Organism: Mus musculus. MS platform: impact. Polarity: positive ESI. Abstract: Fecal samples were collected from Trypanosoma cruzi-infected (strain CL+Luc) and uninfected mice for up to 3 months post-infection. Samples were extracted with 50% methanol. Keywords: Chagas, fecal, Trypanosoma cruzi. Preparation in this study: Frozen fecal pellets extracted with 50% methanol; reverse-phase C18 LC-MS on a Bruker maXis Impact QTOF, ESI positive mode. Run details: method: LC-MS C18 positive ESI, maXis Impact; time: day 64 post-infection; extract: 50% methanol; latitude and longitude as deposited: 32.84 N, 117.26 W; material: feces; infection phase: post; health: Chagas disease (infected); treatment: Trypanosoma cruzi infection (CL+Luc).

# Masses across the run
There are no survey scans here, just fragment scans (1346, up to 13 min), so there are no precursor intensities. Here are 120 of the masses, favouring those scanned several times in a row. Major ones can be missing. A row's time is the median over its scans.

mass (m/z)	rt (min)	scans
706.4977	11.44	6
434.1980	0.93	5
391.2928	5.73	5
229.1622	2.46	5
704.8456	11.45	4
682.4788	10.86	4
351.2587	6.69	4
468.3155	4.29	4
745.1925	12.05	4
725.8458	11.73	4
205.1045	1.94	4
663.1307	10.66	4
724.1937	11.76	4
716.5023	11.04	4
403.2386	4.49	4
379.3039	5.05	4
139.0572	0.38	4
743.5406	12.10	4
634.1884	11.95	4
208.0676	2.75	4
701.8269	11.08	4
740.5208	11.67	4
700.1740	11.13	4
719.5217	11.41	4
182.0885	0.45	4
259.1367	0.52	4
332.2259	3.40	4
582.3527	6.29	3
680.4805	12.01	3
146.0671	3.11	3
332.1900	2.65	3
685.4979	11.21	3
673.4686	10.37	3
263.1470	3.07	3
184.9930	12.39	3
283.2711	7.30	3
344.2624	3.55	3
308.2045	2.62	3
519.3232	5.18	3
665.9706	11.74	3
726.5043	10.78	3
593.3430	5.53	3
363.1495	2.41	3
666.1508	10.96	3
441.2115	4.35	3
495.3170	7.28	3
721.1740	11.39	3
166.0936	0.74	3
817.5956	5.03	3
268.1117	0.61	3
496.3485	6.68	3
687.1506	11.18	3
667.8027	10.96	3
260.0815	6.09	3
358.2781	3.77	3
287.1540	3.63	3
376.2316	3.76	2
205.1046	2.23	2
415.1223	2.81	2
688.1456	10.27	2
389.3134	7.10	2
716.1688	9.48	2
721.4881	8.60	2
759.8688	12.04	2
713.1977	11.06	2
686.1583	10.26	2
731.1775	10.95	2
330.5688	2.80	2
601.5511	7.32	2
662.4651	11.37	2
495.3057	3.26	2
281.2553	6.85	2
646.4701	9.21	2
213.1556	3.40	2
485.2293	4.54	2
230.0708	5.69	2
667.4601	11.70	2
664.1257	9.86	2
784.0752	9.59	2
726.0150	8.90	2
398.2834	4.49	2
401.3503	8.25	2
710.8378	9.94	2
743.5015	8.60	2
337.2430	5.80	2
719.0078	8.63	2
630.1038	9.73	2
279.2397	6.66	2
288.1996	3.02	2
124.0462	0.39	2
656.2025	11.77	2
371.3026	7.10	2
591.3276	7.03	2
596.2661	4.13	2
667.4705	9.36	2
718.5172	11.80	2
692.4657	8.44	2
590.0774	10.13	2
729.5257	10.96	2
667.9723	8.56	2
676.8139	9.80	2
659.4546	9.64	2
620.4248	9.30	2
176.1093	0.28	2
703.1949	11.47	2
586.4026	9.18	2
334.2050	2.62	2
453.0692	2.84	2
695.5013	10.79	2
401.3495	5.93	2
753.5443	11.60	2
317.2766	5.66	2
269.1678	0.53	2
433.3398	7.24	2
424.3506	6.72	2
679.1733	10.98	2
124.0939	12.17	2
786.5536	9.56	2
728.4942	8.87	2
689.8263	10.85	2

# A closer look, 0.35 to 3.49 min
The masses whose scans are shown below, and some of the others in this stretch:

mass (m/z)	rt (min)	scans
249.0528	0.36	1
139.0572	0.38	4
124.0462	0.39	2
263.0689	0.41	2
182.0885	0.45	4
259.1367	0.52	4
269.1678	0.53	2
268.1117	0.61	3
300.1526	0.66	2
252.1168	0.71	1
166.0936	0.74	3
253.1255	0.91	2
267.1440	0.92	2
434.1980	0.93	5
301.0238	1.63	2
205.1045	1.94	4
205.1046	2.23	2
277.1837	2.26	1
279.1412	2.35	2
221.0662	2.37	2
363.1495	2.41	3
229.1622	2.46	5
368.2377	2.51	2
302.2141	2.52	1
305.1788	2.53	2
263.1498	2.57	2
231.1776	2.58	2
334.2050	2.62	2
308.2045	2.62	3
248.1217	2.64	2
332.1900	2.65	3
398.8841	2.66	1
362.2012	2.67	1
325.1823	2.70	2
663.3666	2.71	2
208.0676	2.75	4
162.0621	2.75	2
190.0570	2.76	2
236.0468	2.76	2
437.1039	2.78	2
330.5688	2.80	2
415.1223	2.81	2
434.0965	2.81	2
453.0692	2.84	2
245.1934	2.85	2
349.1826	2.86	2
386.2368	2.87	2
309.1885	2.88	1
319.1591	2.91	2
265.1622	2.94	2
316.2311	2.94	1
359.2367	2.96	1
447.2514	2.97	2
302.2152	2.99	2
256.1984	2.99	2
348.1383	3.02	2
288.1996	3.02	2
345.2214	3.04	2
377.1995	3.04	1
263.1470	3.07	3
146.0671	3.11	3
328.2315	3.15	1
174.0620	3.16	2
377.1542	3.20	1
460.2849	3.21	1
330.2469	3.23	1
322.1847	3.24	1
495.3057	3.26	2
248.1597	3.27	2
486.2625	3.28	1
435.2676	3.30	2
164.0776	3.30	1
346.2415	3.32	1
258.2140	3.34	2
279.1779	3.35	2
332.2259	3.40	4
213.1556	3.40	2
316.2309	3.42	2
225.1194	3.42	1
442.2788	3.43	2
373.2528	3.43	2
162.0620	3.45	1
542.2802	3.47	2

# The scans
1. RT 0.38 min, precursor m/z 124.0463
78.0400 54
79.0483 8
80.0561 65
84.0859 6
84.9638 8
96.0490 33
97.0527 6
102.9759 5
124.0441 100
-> Precursor loses CO2 to 80.0561, CH2O2 to 78.0400. Formula: undetermined. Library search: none.

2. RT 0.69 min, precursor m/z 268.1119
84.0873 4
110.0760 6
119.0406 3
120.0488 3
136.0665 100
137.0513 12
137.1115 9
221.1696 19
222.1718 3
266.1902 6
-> Tentative formulas, best first: C12H18N3O2S+ 0.13. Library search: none.

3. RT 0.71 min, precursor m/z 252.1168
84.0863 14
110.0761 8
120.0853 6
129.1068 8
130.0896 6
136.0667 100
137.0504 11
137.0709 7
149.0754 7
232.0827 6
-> Tentative formulas, best first: C12H18N3OS+ 0.13. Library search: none.

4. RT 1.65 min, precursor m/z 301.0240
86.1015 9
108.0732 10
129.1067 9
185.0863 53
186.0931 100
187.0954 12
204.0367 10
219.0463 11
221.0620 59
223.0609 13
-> Tentative formulas, best first: C12H14ClN2OS2+ 0.58. Top candidate: [M+H]+ of C12H13ClN2OS2. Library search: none.

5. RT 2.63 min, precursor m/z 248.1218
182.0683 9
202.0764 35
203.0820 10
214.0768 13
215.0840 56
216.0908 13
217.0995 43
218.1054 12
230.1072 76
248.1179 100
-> Likely metal adduct ion. Confidence 0.51.

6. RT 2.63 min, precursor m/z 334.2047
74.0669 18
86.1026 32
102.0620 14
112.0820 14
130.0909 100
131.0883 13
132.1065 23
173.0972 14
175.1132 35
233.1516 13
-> Formula: undetermined. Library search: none.

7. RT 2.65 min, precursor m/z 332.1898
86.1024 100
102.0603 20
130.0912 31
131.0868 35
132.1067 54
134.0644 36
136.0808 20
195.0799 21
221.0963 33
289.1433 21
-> Best ion formula, uncertain: C19H26NO4+. A better scan would help confirm this. Much of the strong signal is not assigned to this ion.

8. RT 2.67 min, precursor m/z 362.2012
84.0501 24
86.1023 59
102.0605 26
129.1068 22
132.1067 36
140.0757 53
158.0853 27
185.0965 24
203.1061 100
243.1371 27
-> Formula: undetermined. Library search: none.

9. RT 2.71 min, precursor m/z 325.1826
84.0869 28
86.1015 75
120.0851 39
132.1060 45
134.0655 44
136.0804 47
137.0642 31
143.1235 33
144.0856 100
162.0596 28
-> Formula: undetermined. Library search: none.

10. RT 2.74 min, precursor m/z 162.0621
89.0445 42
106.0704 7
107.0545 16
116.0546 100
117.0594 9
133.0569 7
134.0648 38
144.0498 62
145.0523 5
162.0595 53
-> Ion C6H12NO2S+, likely [M+H]+ of C6H11NO2S; structure open. Confidence 0.83.
Peaks: 162.0595 C6H12NO2S+ (precursor) | 144.0498 C6H10NOS+ (loss of H2O) | 134.0648 C5H12NOS+ (loss of CO) | 116.0546 C5H10NS+ (loss of CH2O2) | 107.0545 C4H11OS+ (loss of C2HNO) | 106.0704 C4H12NS+ (loss of C2O2)

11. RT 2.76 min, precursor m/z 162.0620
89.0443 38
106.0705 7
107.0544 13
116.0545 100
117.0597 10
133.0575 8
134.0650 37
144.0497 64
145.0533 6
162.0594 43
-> Ion C6H12NO2S+, likely [M+H]+ of C6H11NO2S; structure open. Confidence 0.83.
Peaks: 162.0594 C6H12NO2S+ (precursor) | 144.0497 C6H10NOS+ (loss of H2O) | 134.0650 C5H12NOS+ (loss of CO) | 116.0545 C5H10NS+ (loss of CH2O2) | 107.0544 C4H11OS+ (loss of C2HNO) | 106.0705 C4H12NS+ (loss of C2O2)

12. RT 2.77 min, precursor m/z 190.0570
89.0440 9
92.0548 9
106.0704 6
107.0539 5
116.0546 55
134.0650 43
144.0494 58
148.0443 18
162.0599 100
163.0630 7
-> Probably not a sample metabolite as such: aluminium adduct ion, AlC10H11O2+. Confidence 0.58.

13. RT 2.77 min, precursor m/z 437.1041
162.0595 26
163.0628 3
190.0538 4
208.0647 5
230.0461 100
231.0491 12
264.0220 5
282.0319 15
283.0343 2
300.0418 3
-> Tentative formulas, best first: C19H21N2O8S+ 0.11. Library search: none.

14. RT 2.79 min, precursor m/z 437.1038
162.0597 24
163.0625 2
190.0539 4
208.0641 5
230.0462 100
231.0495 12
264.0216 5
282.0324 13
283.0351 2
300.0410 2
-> Tentative formulas, best first: C19H21N2O8S+ 0.14. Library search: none.

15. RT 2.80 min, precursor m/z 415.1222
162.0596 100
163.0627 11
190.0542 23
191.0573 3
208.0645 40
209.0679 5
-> Tentative formulas, best first: C14H27N2O8S2+ 0.14. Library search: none.

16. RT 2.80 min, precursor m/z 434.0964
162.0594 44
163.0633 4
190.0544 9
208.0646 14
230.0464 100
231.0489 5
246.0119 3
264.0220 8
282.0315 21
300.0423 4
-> Tentative formulas, best first: C15H21N3O10P+ 0.18. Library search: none.

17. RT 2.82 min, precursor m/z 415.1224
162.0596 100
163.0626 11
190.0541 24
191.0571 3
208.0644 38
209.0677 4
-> Tentative formulas, best first: C14H27N2O8S2+ 0.10. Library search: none.

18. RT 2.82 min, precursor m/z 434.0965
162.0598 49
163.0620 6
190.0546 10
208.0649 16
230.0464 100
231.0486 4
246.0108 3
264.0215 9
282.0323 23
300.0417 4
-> Tentative formulas, best first: C15H21N3O10P+ 0.15. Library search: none.

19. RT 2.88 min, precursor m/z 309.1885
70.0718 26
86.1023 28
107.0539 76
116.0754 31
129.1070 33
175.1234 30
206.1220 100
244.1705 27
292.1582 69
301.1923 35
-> Formula: undetermined. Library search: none.

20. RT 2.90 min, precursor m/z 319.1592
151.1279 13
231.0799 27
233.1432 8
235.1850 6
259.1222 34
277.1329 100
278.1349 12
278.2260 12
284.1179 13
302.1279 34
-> Likely metal adduct ion. Confidence 0.55.

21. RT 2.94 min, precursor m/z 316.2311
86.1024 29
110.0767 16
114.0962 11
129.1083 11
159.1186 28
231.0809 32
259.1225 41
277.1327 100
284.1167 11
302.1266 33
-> Small ions: 159.1186 C12H15+. Formula: undetermined. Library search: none.

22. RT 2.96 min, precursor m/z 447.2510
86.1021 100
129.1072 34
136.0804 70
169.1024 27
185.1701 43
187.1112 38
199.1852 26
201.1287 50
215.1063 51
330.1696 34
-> Small ions: 169.1024 C13H13+. Formula: undetermined. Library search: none.

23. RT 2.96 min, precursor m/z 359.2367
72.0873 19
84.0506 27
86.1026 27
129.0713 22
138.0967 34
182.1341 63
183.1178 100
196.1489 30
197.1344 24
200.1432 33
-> Small ions: 129.0713 C10H9+. Formula: undetermined. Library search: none.

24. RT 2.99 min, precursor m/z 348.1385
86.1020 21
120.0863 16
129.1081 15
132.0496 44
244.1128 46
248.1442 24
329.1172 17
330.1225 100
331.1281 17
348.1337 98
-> Formula: undetermined. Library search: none.

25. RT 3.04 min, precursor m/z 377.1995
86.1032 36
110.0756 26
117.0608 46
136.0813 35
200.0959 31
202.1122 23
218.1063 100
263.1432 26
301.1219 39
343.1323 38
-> Formula: undetermined. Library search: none.

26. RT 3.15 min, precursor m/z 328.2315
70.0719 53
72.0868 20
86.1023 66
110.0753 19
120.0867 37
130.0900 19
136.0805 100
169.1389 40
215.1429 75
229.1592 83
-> Best ion formula, uncertain: C14H34NO7+. This spectrum alone may not be enough to confirm it. Much of the strong signal is not assigned to this ion.

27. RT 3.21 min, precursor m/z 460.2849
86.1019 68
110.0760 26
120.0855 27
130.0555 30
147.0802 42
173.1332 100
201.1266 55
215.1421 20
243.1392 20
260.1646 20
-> Formula: undetermined. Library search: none.

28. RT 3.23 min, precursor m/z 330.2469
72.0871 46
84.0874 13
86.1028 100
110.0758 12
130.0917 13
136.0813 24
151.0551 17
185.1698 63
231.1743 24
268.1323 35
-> Formula: undetermined. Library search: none.

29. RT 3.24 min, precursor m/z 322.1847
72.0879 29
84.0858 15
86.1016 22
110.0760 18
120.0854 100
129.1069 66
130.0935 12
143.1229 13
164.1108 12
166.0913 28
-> Formula: undetermined. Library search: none.

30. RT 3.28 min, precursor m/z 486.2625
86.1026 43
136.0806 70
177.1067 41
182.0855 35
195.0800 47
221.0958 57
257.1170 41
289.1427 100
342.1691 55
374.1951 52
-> Formula: undetermined. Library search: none.

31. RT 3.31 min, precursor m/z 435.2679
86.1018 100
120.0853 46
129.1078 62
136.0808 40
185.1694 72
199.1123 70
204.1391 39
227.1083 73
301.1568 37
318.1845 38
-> Formula: undetermined. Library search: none.

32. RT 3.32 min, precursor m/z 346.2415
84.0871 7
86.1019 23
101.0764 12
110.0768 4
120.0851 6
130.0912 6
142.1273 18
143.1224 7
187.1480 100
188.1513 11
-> Best ion formula, uncertain: C21H32NO3+. A better scan would help confirm this. Confidence 0.70.
Peaks: 187.1480 C14H19+ (loss of C7H13NO3)

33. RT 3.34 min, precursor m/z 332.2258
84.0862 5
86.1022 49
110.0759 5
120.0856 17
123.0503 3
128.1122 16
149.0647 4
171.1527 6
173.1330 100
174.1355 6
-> Best ion formula, uncertain: C20H30NO3+. This spectrum alone may not be enough to confirm it. Confidence 0.53.
Peaks: 173.1330 C13H17+ (loss of C7H13NO3)

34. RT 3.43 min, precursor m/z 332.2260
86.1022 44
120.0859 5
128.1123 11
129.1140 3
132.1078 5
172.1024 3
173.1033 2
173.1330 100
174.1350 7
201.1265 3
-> Best ion formula, uncertain: C20H30NO3+. This spectrum alone may not be enough to confirm it. Confidence 0.52.
Peaks: 173.1330 C13H17+ (loss of C7H13NO3)

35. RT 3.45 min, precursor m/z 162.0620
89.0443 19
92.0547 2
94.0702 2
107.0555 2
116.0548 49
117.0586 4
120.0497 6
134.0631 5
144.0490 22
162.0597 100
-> Ion C6H12NO2S+, likely [M+H]+ of C6H11NO2S; structure open. Confidence 0.85.
Peaks: 162.0597 C6H12NO2S+ (precursor) | 144.0490 C6H10NOS+ (loss of H2O) | 134.0631 C5H12NOS+ (loss of CO) | 120.0497 C4H10NOS+ (loss of C2H2O) | 116.0548 C5H10NS+ (loss of CH2O2) | 92.0547 C3H10NS+ (loss of C3H2O2)

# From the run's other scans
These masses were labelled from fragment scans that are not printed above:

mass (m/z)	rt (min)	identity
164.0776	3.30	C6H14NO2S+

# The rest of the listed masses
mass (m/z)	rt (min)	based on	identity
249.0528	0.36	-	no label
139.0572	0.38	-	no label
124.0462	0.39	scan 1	no label
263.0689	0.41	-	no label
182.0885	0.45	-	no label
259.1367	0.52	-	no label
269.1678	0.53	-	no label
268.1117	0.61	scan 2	no label
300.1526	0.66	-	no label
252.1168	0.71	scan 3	no label
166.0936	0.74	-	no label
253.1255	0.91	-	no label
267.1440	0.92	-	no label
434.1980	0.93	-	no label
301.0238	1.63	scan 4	no label
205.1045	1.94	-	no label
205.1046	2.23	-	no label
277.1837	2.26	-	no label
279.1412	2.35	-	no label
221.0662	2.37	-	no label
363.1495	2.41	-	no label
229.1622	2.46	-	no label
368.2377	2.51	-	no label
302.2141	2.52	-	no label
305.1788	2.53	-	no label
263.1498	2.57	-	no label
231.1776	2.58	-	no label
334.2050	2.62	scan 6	no label
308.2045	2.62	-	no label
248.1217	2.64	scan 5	probably a metal adduct ion
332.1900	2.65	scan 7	tentatively C19H26NO4+ (the spectrum may be mixed)
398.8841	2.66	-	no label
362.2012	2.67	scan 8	no label
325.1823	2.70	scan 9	no label
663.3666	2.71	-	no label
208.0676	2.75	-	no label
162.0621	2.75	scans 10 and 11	probably C6H11NO2S [M+H]+
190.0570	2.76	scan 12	probably an aluminium adduct ion
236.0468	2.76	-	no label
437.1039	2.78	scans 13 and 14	no label
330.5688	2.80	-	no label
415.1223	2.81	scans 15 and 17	no label
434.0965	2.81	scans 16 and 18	no label
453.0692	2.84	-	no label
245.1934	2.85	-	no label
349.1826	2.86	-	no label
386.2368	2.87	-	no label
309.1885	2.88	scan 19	no label
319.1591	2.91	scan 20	probably a metal adduct ion
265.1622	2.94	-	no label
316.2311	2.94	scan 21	no label
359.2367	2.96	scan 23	no label
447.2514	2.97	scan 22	no label
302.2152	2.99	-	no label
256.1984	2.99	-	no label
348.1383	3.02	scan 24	no label
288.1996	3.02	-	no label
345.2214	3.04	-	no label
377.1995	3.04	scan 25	no label
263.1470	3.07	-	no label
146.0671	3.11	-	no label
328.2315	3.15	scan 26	tentatively C14H34NO7+ (the spectrum may be mixed)
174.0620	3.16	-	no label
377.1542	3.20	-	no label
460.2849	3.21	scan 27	no label
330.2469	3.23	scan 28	no label
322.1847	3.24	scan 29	no label
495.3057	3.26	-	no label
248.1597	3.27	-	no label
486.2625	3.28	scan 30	no label
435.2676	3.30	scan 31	no label
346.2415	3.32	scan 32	tentatively C21H32NO3+
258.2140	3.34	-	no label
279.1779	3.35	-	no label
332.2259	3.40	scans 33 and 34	tentatively C20H30NO3+
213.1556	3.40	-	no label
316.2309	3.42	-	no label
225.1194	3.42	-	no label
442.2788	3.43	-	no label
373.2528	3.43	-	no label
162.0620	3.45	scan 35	probably C6H11NO2S [M+H]+
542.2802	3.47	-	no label